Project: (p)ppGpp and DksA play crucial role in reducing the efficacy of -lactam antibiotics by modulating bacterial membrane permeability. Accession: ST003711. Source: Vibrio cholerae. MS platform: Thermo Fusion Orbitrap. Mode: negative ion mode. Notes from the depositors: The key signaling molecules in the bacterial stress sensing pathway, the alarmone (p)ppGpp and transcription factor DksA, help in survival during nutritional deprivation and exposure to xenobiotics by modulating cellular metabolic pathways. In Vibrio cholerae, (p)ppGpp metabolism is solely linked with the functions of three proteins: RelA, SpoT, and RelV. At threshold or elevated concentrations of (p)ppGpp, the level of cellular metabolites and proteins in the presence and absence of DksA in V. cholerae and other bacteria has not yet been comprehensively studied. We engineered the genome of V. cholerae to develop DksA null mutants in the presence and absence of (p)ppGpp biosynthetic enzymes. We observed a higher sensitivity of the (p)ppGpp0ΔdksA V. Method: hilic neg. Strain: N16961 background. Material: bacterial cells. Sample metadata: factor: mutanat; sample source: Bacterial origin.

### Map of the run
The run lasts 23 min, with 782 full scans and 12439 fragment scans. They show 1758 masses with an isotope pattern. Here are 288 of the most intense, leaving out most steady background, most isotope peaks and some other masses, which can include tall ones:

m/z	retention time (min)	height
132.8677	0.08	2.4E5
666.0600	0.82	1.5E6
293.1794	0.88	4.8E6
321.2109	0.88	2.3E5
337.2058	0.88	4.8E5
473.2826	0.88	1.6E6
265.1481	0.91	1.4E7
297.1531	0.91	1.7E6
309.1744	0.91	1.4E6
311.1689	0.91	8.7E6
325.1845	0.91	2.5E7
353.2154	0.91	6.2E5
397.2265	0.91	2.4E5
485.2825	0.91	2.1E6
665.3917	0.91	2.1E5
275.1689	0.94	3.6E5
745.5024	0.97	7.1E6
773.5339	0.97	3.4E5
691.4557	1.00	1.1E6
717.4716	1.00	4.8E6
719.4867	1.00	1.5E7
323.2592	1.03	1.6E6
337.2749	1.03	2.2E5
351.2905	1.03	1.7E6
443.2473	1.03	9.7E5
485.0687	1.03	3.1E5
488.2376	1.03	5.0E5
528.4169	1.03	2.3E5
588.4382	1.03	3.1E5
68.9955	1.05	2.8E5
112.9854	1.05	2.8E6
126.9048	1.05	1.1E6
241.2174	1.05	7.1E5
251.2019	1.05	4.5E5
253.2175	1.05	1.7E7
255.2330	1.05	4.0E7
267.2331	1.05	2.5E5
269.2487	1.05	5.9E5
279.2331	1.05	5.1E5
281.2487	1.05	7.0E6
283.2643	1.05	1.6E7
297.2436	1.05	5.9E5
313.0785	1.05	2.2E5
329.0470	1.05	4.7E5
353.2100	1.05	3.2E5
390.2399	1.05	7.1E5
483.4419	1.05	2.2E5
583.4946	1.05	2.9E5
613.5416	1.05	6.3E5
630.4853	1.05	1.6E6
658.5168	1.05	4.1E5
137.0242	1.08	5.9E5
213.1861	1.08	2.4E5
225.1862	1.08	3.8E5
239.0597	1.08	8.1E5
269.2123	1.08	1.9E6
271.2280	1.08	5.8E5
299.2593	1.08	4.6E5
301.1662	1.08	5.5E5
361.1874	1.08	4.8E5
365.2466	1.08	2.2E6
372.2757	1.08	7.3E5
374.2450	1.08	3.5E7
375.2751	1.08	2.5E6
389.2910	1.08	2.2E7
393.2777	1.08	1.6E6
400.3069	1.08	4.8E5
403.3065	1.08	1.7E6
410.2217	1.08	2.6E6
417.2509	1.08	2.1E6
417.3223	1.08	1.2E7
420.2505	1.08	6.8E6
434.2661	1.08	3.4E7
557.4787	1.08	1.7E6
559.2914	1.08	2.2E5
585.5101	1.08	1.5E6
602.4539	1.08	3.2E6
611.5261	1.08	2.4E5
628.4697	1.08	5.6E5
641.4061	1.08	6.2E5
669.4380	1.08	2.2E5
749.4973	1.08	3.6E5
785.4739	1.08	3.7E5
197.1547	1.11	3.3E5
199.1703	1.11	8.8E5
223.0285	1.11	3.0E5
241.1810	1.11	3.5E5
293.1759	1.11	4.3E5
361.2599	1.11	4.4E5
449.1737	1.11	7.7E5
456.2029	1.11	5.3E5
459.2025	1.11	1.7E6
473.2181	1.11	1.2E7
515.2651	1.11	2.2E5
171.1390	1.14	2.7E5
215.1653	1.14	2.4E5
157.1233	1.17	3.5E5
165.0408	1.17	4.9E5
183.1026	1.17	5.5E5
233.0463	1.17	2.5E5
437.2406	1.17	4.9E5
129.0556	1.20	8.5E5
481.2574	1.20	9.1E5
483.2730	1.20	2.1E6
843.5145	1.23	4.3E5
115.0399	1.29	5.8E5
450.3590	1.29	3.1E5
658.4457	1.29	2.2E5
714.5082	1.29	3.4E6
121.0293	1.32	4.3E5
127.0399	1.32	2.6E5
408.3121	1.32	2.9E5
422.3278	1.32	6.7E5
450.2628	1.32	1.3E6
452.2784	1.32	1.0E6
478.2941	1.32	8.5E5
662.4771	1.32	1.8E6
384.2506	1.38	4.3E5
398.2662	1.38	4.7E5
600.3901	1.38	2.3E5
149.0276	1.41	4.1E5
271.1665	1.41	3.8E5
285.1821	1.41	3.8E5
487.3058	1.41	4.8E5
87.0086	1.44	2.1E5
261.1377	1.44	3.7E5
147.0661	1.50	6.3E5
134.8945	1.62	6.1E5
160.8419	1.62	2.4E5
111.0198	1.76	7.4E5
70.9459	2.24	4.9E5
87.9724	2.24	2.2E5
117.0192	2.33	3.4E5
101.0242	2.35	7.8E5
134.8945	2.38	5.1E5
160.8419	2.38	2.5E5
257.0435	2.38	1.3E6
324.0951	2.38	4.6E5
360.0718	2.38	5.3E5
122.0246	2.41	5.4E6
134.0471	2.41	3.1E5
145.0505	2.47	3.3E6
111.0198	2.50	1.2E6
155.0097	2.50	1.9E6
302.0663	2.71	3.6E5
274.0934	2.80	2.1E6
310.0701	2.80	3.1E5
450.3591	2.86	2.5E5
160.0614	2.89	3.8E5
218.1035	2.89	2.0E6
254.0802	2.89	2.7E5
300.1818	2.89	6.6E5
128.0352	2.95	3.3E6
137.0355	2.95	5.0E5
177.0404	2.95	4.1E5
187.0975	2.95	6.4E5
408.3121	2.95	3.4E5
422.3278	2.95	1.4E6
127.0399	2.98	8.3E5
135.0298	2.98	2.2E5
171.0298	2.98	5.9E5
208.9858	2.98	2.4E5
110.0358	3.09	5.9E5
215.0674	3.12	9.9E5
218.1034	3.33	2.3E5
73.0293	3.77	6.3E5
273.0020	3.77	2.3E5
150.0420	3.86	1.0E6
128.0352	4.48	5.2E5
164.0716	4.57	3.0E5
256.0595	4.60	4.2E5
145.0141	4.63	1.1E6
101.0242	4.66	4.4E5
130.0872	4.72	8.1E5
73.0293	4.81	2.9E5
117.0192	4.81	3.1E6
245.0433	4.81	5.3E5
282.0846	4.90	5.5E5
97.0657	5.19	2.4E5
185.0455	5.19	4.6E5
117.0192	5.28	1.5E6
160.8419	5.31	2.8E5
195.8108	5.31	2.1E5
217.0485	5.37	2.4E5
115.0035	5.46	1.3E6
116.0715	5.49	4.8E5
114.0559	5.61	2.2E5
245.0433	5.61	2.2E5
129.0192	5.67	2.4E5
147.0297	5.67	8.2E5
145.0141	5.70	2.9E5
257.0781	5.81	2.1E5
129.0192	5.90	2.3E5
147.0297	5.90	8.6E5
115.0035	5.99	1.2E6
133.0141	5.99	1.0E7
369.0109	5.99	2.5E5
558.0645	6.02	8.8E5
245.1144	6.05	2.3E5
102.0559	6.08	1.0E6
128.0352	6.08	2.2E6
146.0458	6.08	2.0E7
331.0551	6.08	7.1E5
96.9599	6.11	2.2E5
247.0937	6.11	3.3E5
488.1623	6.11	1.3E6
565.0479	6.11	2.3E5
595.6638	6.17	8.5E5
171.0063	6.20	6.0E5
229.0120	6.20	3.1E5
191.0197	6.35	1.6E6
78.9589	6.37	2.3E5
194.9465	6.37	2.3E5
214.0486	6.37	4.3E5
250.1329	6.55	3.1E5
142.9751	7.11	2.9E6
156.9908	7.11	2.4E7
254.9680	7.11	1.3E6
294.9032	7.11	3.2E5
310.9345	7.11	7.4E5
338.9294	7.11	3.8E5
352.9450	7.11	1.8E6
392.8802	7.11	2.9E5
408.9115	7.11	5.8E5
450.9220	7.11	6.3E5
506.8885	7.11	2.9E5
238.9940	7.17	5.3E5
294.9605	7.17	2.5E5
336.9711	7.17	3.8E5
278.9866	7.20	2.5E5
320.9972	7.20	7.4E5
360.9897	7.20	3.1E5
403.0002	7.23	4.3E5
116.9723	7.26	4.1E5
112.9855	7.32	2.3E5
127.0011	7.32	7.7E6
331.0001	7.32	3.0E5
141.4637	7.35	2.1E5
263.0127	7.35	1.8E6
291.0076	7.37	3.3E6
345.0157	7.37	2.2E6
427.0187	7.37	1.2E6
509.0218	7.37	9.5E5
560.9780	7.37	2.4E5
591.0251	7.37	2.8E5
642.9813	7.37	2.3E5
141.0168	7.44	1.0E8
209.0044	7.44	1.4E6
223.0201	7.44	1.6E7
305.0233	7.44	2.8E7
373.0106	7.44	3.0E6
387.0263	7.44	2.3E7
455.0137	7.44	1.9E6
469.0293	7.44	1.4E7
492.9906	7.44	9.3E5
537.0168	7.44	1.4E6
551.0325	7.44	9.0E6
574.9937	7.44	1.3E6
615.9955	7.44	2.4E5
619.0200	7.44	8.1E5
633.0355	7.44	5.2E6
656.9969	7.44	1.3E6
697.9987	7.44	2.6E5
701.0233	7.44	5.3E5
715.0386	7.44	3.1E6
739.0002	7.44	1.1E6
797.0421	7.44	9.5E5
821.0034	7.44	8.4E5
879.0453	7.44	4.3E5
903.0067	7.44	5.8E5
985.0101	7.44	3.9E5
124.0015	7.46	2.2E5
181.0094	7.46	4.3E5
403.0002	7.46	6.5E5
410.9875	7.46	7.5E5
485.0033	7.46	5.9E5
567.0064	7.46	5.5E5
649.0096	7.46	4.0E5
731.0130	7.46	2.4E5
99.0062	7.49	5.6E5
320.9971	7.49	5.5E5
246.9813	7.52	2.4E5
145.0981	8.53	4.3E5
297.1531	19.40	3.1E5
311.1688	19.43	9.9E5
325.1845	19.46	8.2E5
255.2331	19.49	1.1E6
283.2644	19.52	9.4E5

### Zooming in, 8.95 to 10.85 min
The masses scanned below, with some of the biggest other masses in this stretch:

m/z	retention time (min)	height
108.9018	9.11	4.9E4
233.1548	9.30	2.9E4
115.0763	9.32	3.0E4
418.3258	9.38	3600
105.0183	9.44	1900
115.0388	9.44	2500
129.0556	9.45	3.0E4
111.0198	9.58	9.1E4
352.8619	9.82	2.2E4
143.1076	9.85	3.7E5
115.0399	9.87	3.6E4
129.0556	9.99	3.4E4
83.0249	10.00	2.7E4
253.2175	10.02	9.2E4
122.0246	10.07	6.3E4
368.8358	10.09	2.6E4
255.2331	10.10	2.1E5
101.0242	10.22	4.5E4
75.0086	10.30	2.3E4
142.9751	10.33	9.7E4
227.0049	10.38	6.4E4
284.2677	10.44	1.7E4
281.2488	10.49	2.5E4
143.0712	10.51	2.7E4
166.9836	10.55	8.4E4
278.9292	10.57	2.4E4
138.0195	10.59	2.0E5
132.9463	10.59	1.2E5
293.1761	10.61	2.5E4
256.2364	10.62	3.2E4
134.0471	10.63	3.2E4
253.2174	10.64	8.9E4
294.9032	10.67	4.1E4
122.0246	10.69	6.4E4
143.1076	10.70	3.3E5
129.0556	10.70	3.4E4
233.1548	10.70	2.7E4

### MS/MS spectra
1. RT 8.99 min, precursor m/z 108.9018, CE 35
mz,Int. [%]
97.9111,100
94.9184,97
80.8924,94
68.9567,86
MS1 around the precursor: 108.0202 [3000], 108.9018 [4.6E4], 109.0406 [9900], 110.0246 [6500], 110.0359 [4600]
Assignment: Reads as inorganic or metal-containing ion.

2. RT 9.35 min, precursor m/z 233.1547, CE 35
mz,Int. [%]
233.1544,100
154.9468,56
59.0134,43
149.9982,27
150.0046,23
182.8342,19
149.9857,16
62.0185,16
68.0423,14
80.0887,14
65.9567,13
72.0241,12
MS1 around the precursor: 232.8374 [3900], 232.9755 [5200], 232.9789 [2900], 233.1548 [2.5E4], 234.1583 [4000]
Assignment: Tentative composition C15H21O2-. This scan alone may not settle the call. Much of the strong signal is not assigned to this ion.

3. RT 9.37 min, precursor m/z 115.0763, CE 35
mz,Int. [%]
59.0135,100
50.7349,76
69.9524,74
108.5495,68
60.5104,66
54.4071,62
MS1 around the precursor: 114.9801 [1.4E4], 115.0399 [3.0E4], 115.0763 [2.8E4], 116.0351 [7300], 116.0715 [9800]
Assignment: Tentative composition C6H11O2-. Much of the strong signal is not assigned to this ion. The spectrum may be mixed.

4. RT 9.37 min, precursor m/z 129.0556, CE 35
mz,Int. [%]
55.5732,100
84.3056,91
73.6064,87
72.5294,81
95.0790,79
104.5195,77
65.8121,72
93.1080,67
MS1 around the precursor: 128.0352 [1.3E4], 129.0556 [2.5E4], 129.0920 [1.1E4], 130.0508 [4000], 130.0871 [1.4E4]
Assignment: Tentative composition C6H9O3-. This scan alone may not settle the call. Much of the strong signal is not assigned to this ion.

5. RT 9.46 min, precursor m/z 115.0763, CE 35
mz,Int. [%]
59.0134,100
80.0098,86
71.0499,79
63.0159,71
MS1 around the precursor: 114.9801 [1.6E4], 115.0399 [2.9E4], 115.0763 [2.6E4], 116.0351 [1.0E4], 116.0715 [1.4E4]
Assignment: Ion formula C6H11O2-; adduct and structure open.
Peak formulas, by exact mass:
  59.0134 C2H3O2-
  71.0499 C4H7O-

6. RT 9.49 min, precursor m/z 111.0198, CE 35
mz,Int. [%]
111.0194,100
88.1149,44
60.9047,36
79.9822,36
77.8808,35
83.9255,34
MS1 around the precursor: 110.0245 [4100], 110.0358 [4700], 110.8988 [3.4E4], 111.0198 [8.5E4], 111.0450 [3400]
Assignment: Reads as inorganic or metal-containing ion.

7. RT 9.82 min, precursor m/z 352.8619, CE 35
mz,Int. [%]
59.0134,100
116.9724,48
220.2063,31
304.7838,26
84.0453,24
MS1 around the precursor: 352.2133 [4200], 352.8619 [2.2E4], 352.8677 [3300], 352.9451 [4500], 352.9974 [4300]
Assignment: No formula scored well. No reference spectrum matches.

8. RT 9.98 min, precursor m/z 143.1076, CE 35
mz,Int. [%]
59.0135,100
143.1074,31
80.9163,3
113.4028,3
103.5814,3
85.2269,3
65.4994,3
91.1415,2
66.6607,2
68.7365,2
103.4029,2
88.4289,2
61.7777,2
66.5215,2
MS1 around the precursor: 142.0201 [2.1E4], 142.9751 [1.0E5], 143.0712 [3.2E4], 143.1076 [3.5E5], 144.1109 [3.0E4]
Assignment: Ion C8H15O2-, likely [M-H]- of C8H16O2; structure open.
Peak formulas, by exact mass:
  59.0135 C2H3O2-
  143.1074 C8H15O2- (precursor)
Possible structures for C8H16O2 [M-H]- (probability):
  0.27 octanoate, CCCCCCCC(=O)O
  0.06 Hexyl acetate, CCCCCCOC(C)=O
  0.67 none of these

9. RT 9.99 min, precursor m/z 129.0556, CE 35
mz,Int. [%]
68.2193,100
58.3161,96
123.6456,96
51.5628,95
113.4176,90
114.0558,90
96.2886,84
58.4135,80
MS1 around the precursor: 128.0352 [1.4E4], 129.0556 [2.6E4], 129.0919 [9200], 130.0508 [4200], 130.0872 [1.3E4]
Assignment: Tentative composition C6H9O3-. This scan alone may not settle the call. Much of the strong signal is not assigned to this ion.

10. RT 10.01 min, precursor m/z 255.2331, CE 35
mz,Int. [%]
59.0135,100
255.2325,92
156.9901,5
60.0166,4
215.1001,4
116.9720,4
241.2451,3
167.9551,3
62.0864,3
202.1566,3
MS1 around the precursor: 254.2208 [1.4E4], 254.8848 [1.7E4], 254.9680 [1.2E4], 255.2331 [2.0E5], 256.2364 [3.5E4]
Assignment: Ion formula C16H31O2-; adduct and structure open. This scan alone may not settle the call.
Peak formulas, by exact mass:
  59.0135 C2H3O2-
  255.2325 C16H31O2- (precursor)
Possible structures for C16H32O2 [M-H]- (probability):
  0.22 Tetradecyl acetate, CCCCCCCCCCCCCCOC(C)=O
  0.05 tetradecan-2-yl acetate, CCCCCCCCCCCCC(C)OC(C)=O
  0.03 tetradecan-6-yl acetate, CCCCCCCCC(CCCCC)OC(C)=O
  0.03 tetradecan-7-yl acetate, CCCCCCCC(CCCCCC)OC(C)=O
  0.67 none of these

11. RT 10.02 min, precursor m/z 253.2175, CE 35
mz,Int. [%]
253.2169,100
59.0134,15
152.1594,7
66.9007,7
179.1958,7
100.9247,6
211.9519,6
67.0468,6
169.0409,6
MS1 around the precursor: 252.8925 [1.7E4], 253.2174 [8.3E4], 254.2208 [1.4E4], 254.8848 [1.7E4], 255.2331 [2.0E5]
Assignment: Ion formula C16H29O2-; adduct and structure open.

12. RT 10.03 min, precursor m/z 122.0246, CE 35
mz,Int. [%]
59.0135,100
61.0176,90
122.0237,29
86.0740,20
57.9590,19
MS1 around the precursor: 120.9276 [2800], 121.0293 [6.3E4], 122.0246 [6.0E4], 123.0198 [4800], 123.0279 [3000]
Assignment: Tentative composition C6H4NO2-. This scan alone may not settle the call.

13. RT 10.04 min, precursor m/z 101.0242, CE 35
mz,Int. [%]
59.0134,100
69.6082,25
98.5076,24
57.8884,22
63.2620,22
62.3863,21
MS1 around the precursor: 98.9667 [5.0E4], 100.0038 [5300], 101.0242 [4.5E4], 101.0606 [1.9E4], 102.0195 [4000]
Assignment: Ion formula C4H5O3-; adduct and structure open. This scan alone may not settle the call. Much of the strong signal is not assigned to this ion.

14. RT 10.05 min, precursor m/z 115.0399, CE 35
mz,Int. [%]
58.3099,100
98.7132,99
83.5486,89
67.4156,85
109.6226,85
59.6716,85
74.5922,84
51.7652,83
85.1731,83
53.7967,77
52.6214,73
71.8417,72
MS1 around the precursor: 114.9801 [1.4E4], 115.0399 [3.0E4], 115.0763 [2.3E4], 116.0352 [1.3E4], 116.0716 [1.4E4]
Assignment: Ion formula C5H7O3-; adduct and structure open. This scan alone may not settle the call. Much of the strong signal is not assigned to this ion. The spectrum may be mixed.

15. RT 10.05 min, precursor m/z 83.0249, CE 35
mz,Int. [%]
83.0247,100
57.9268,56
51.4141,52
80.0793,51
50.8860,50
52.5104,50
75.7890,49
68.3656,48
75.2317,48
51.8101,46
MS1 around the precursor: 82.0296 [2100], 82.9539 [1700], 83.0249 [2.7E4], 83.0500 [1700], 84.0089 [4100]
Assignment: Tentative composition C3H3N2O-. This scan alone may not settle the call. Much of the strong signal is not assigned to this ion.

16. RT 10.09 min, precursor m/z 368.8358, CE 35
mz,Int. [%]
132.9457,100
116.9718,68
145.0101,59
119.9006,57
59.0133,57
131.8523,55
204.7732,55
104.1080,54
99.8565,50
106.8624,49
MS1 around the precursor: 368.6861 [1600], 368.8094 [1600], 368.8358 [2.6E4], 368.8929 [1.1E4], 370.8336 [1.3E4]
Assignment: Reads as inorganic or metal-containing ion.

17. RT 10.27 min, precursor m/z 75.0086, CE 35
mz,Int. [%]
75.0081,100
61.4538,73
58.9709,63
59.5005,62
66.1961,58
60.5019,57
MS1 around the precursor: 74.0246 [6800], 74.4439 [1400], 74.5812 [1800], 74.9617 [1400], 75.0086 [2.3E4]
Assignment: Ion formula C2H3O3-; adduct and structure open. May be an in-source fragment. Much of the strong signal is not assigned to this ion.

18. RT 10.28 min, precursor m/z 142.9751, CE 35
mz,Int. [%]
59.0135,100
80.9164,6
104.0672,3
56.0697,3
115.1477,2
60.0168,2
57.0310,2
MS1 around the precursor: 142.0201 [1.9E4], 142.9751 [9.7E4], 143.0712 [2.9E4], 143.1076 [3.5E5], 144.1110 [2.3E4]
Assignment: Tentative composition C2H4ClO5-. This ion alone may not settle the call. The spectrum may be mixed.

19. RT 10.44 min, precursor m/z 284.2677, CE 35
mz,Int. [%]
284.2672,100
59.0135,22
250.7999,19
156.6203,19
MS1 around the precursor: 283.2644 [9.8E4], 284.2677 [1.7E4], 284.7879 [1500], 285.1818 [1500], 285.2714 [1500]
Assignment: Tentative composition C18H35O2-. The selected precursor is its M+1 isotope peak.

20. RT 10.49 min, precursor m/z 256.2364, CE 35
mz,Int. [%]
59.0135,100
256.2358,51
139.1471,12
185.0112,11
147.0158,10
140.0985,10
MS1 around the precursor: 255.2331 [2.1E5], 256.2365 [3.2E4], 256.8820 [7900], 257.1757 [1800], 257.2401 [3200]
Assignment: Ion C16H31O2-, likely [M-H]- of C16H32O2; structure open. The selected precursor is its M+1 isotope peak.

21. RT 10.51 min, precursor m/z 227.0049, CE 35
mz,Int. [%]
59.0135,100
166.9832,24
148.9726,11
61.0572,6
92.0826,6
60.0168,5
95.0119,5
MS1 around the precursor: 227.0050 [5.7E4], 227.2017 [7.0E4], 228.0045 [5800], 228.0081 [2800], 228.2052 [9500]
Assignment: Candidate ion formulas, none certain: C6H11O5S2-, score 0.10. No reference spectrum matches. The spectrum may be mixed.

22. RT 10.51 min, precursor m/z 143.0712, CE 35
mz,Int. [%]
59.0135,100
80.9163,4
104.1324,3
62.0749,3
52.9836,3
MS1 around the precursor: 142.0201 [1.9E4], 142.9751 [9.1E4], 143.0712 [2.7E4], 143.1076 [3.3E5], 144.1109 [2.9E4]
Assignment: Ion C7H11O3-, likely [M-H]- of C7H12O3; structure open. The spectrum may be mixed.
Peak formulas, by exact mass:
  59.0135 C2H3O2-

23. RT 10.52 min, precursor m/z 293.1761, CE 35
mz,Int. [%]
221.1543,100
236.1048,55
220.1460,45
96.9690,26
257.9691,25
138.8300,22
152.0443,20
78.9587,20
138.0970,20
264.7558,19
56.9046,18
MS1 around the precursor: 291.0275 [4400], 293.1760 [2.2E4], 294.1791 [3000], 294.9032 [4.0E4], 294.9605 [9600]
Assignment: Ion formula C17H25O4-; adduct and structure open. This scan alone may not settle the call.
Peak formulas, by exact mass:
  220.1460 C14H20O2-•
  221.1543 C14H21O2-
  236.1048 C13H16O4-•

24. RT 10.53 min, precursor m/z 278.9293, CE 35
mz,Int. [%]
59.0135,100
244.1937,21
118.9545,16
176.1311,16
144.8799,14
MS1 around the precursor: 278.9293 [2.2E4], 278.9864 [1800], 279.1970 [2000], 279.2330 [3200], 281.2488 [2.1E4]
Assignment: Likely salt cluster ion: C4H6O8ClNaK-. This scan alone may not settle the call.

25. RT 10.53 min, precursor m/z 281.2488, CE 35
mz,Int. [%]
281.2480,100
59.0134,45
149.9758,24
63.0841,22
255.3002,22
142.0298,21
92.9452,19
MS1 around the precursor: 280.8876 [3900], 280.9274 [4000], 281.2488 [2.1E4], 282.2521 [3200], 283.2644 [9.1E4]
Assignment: Tentative composition C18H33O2-.

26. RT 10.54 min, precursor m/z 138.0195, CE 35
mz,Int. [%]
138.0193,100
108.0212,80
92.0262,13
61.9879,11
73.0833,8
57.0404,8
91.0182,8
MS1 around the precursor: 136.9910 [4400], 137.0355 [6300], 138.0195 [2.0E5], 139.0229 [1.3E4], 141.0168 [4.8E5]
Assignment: Ion formula C6H4NO3-; adduct and structure open.

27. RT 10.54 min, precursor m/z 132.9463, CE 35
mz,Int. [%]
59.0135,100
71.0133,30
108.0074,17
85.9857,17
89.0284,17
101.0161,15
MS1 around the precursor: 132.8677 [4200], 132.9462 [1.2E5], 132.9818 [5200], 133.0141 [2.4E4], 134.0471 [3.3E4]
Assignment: No formula scored well. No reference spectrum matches.

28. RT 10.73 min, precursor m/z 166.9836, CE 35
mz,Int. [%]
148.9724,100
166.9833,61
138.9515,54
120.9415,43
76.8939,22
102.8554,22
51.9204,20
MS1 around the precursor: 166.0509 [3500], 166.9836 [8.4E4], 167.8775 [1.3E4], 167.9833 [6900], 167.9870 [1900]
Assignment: Reads as inorganic or metal-containing ion. This scan alone may not settle the call.

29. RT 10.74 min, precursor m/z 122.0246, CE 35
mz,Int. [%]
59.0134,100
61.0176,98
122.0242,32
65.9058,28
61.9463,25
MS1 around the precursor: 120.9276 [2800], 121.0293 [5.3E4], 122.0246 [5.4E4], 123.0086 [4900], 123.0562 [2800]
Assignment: Ion formula C6H4NO2-; adduct and structure open. This scan alone may not settle the call.

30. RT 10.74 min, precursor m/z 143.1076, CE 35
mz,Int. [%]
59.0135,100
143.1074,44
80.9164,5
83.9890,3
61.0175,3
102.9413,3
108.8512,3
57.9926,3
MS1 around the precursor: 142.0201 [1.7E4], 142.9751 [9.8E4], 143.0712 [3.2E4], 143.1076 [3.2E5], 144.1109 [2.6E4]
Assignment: Ion C8H15O2-, likely [M-H]- of C8H16O2; structure open. This scan alone may not settle the call.
Peak formulas, by exact mass:
  59.0135 C2H3O2-
  143.1074 C8H15O2- (precursor)
Possible structures for C8H16O2 [M-H]- (probability):
  0.22 Hexyl acetate, CCCCCCOC(C)=O
  0.78 none of these

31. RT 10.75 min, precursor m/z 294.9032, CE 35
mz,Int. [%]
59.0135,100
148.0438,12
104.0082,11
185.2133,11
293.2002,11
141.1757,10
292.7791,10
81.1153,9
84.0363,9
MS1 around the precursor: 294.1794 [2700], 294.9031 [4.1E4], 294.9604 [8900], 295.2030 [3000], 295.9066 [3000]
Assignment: Likely salt cluster ion: C4H6O8ClK2-. This scan alone may not settle the call.

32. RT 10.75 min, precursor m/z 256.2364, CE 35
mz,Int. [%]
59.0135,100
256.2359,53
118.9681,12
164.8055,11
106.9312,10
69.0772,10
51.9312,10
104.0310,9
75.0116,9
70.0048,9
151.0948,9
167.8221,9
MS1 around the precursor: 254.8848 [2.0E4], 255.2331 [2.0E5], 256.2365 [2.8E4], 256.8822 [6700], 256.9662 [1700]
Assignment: Ion C16H31O2-, likely [M-H]- of C16H32O2; structure open. The selected precursor is its M+1 isotope peak.

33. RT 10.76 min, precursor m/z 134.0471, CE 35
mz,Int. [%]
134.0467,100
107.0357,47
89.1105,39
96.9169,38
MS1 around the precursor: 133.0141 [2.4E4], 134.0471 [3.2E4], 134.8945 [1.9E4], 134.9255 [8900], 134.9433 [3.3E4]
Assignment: Tentative composition C5H4N5-.

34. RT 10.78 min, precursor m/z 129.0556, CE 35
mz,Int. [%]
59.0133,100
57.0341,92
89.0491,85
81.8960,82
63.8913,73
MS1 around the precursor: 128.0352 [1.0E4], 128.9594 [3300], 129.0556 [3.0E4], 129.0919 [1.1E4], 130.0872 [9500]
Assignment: Tentative composition C6H9O3-. Much of the strong signal is not assigned to this ion.

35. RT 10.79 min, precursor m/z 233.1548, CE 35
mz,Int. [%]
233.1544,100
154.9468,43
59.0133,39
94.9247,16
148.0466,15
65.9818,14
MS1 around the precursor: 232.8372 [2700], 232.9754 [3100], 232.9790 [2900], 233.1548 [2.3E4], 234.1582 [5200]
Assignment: Ion formula C15H21O2-; adduct and structure open.

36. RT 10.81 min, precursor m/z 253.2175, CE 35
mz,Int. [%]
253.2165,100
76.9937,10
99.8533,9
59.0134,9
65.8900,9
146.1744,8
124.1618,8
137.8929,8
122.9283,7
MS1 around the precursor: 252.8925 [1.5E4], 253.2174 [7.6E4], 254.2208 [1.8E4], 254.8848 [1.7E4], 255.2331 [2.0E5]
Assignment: Tentative composition C16H29O2-.

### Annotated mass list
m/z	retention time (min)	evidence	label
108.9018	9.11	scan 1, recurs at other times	probably an inorganic or metal-containing ion (perhaps background, or a peak's tail)
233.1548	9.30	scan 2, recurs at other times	tentatively C15H21O2- (the spectrum may be mixed) (perhaps background, or a peak's tail)
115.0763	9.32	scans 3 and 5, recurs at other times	tentatively C6H11O2- (the spectrum may be mixed) (perhaps background, or a peak's tail)
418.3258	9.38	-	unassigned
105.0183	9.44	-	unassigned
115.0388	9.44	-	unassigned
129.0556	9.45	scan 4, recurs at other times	tentatively C6H9O3- (the spectrum may be mixed) (perhaps background, or a peak's tail)
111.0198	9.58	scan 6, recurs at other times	probably an inorganic or metal-containing ion (perhaps background, or a peak's tail)
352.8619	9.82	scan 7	unassigned
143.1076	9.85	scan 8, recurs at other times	probably C8H16O2 [M-H]- (perhaps background, or a peak's tail)
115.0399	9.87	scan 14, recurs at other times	probably C5H7O3- (the spectrum may be mixed) (perhaps background, or a peak's tail)
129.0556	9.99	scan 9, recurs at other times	tentatively C6H9O3- (the spectrum may be mixed) (perhaps background, or a peak's tail)
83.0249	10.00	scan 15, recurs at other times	tentatively C3H3N2O- (the spectrum may be mixed) (perhaps background, or a peak's tail)
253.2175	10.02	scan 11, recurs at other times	probably C16H29O2- (perhaps background, or a peak's tail)
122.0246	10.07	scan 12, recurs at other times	tentatively C6H4NO2- (perhaps background, or a peak's tail)
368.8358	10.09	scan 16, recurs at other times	probably an inorganic or metal-containing ion (perhaps background, or a peak's tail)
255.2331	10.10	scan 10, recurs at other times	probably C16H31O2- (perhaps background, or a peak's tail)
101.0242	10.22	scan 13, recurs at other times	probably C4H5O3- (the spectrum may be mixed) (perhaps background, or a peak's tail)
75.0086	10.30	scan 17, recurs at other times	probably C2H3O3- (the spectrum may be mixed) (perhaps background, or a peak's tail)
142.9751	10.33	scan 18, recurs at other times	tentatively C2H4ClO5- (the spectrum may be mixed) (perhaps background, or a peak's tail)
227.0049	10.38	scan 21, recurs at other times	unassigned (perhaps background, or a peak's tail)
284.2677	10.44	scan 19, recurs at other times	perhaps an isotope peak of C18H35O2- (perhaps background, or a peak's tail)
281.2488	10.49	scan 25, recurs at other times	tentatively C18H33O2- (perhaps background, or a peak's tail)
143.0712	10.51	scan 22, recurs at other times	probably C7H12O3 [M-H]- (the spectrum may be mixed) (perhaps background, or a peak's tail)
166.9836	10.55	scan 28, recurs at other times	probably an inorganic or metal-containing ion (perhaps background, or a peak's tail)
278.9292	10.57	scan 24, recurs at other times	probably a salt cluster ion (perhaps background, or a peak's tail)
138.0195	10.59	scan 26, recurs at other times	probably C6H4NO3- (perhaps background, or a peak's tail)
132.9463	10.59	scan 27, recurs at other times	unassigned (perhaps background, or a peak's tail)
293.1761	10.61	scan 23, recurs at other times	probably C17H25O4- (perhaps background, or a peak's tail)
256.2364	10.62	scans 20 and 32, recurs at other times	perhaps an isotope peak of C16H31O2- (perhaps background, or a peak's tail)
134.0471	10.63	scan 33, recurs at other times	tentatively C5H4N5- (perhaps background, or a peak's tail)
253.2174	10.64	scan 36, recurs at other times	tentatively C16H29O2- (perhaps background, or a peak's tail)
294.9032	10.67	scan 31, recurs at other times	probably a salt cluster ion (perhaps background, or a peak's tail)
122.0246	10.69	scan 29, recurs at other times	probably C6H4NO2- (perhaps background, or a peak's tail)
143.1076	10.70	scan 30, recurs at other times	probably C8H16O2 [M-H]- (perhaps background, or a peak's tail)
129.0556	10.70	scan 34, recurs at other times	tentatively C6H9O3- (the spectrum may be mixed) (perhaps background, or a peak's tail)
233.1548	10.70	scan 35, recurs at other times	probably C15H21O2- (perhaps background, or a peak's tail)